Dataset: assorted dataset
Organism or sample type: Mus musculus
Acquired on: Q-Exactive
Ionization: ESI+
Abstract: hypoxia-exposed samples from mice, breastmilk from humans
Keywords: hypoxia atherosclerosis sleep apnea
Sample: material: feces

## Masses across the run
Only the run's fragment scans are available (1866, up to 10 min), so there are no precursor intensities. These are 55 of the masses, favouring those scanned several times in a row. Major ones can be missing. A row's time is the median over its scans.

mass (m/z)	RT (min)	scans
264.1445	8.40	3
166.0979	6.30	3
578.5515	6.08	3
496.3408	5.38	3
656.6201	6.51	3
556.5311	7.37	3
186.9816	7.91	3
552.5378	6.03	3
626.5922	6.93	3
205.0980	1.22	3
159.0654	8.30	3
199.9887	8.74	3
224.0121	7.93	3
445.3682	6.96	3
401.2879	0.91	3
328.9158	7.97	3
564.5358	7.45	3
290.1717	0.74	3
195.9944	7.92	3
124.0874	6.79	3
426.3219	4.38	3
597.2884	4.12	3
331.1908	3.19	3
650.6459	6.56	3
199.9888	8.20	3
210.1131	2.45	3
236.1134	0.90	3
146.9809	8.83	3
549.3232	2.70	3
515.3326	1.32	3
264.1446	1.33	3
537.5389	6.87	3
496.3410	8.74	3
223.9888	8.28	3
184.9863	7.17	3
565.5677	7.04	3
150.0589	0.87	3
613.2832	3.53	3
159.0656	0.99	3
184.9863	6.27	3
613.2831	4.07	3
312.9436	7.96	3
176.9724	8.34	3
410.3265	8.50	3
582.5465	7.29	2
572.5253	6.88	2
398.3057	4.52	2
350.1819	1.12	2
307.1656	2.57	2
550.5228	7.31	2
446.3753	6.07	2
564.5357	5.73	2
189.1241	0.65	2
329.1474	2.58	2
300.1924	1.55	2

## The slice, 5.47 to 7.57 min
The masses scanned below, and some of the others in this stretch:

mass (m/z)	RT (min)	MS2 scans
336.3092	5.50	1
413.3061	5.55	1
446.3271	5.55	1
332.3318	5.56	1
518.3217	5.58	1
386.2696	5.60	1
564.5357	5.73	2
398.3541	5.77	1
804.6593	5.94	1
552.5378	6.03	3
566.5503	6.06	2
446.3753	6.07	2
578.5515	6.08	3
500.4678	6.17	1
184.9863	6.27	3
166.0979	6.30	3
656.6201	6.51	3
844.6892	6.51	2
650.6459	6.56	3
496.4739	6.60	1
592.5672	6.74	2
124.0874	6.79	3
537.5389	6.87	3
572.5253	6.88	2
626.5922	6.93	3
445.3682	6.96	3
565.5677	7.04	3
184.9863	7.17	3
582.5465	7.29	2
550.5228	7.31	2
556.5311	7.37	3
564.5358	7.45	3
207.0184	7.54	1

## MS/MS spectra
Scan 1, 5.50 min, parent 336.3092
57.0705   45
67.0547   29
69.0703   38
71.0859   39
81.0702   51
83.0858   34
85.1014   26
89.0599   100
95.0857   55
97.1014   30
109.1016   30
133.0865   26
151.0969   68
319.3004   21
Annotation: Likely Triethylene Glycol Monododecyl Ether, CCCCCCCCCCCCOCCOCCOCCO or a close isomer (C18H38O4, [M+NH4]+).
Assigned peaks: 57.0705 = C4H9+; 67.0547 = C5H7+; 69.0703 = C5H9+; 71.0859 = C5H11+; 81.0702 = C6H9+; 83.0858 = C6H11+; 85.1014 = C6H13+; 95.0857 = C7H11+; 97.1014 = C7H13+; 109.1016 = C8H13+; 151.0969 = C6H15O4+
Chance of each structure for C18H38O4 [M+NH4]+: Triethylene Glycol Monododecyl Ether, CCCCCCCCCCCCOCCOCCOCCO: 0.44; other: 0.56

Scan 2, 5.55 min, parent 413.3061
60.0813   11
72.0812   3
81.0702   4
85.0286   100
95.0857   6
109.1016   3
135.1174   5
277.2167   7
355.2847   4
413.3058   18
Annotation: Ion formula C27H41O3+; adduct and structure open.
Assigned peaks: 81.0702 = C6H9+; 85.0286 = C4H5O2+; 95.0857 = C7H11+; 135.1174 = C10H15+; 277.2167 = C18H29O2+; 413.3058 = C27H41O3+ (precursor)

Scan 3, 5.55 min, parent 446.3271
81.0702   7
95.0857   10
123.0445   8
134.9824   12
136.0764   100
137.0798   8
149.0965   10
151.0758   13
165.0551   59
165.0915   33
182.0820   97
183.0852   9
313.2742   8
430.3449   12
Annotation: Ion formula C27H44NO4+; adduct and structure open. Class: Carboxylic acids and derivatives.
Assigned peaks: 81.0702 = C6H9+; 95.0857 = C7H11+; 123.0445 = C7H7O2+; 136.0764 = C8H10NO+; 149.0965 = C10H13O+; 151.0758 = C9H11O2+; 165.0551 = C9H9O3+; 165.0915 = C10H13O2+; 182.0820 = C9H12NO3+; 313.2742 = C19H37O3+

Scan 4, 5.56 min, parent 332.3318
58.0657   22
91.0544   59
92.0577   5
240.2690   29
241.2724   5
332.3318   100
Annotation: Ion formula C23H42N+; adduct and structure open. Class: Benzene and substituted derivatives.
Assigned peaks: 58.0657 = C3H8N+; 91.0544 = C7H7+; 240.2690 = C16H34N+ (C7H8 lost); 332.3318 = C23H42N+ (precursor)

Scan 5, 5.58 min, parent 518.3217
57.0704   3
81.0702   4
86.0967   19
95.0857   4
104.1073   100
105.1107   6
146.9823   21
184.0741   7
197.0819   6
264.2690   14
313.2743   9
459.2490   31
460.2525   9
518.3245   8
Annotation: [M+Na]+ of LPC 16:0, C24H50NO7P; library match, given at the level the spectrum supports.
Assigned peaks: 57.0704 = C4H9+; 81.0702 = C6H9+; 86.0967 = C5H12N+; 95.0857 = C7H11+; 104.1073 = C5H14NO+; 146.9823 = C2H5NaO4P+; 313.2743 = C19H37O3+; 459.2490 = C21H41NaO7P+ (C3H9N lost); 518.3245 = C24H50NNaO7P+ (precursor)

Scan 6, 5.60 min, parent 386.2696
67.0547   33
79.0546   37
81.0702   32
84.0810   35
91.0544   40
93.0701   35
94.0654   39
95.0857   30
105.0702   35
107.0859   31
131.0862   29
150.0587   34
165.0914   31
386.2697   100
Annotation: Ion formula C24H36NO3+; adduct and structure open.
Assigned peaks: 67.0547 = C5H7+; 79.0546 = C6H7+; 81.0702 = C6H9+; 84.0810 = C5H10N+; 91.0544 = C7H7+; 93.0701 = C7H9+; 94.0654 = C6H8N+; 95.0857 = C7H11+; 105.0702 = C8H9+; 107.0859 = C8H11+; 131.0862 = C10H11+; 165.0914 = C10H13O2+; 386.2697 = C24H36NO3+ (precursor)

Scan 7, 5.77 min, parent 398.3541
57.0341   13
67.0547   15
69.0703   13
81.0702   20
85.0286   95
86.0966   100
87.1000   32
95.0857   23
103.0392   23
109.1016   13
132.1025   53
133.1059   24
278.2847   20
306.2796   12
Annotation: Small ions: 132.1025 C6H14NO2+, 109.1016 C8H13+, 103.0392 C4H7O3+, 95.0857 C7H11+, 86.0966 C5H12N+, 85.0286 C4H5O2+, 81.0702 C6H9+, 69.0703 C5H9+, 67.0547 C5H7+, 57.0341 C3H5O+. Possible markers: 86.0966 (leucine or isoleucine immonium).

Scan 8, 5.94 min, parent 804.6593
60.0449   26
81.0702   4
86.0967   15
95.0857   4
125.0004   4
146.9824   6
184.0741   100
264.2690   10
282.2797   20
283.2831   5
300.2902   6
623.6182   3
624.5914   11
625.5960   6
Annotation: Small ions: 86.0967 C5H12N+, 60.0449 C2H6NO+.

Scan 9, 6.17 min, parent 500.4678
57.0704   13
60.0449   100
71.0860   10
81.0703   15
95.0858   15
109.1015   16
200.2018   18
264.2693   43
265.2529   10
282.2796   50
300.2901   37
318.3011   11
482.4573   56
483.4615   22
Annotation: Tentatively the lipid Cer 30:0;O3 (C30H61NO4, [M+H]+).
Assigned peaks: 57.0704 = C4H9+; 60.0449 = C2H6NO+; 71.0860 = C5H11+; 81.0703 = C6H9+; 95.0858 = C7H11+; 109.1015 = C8H13+; 200.2018 = C12H26NO+; 264.2693 = C18H34N+; 265.2529 = C18H33O+; 282.2796 = C18H36NO+; 300.2901 = C18H38NO2+; 318.3011 = C18H40NO3+; 482.4573 = C30H60NO3+ (H2O lost)

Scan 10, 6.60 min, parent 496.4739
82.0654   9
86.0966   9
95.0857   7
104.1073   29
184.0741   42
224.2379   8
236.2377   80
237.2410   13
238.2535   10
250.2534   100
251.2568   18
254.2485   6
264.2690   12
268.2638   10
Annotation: Small ions: 104.1073 C5H14NO+, 95.0857 C7H11+, 86.0966 C5H12N+, 82.0654 C5H8N+. Possible markers: 104.1073 (choline).

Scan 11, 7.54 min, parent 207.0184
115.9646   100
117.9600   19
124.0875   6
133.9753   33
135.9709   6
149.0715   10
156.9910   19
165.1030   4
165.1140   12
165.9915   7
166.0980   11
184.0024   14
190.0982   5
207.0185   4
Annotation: Reads as inorganic or metal-containing ion.

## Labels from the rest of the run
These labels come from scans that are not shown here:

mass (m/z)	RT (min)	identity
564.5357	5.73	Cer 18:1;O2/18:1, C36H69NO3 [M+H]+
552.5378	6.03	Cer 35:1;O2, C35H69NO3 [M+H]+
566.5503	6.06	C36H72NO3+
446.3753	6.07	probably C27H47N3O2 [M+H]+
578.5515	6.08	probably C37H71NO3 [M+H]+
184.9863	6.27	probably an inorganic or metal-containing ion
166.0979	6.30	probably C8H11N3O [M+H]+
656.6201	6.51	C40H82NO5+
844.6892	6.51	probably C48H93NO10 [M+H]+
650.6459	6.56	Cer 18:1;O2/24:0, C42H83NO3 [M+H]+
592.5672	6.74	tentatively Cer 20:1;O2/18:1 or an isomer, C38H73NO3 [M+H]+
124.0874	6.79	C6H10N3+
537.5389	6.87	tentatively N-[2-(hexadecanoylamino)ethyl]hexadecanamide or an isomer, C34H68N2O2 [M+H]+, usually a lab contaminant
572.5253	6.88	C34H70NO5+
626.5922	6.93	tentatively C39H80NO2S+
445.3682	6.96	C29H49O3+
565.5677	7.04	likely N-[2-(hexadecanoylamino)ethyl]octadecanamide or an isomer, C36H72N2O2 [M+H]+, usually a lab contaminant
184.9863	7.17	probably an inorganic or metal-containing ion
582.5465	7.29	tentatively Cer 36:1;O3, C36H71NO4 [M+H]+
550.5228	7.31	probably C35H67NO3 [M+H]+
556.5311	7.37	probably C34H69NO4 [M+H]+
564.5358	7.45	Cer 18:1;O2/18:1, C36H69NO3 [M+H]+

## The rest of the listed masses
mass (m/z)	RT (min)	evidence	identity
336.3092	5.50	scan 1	likely Triethylene Glycol Monododecyl Ether or an isomer, C18H38O4 [M+NH4]+, usually a lab contaminant
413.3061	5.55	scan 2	C27H41O3+
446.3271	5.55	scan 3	C27H44NO4+
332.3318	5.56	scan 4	C23H42N+
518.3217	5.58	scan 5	putatively LPC 16:0, C24H50NO7P [M+Na]+
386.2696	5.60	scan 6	C24H36NO3+
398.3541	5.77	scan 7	unknown
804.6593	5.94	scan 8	unknown
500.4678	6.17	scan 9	tentatively Cer 30:0;O3, C30H61NO4 [M+H]+
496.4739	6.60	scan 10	unknown
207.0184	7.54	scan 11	probably an inorganic or metal-containing ion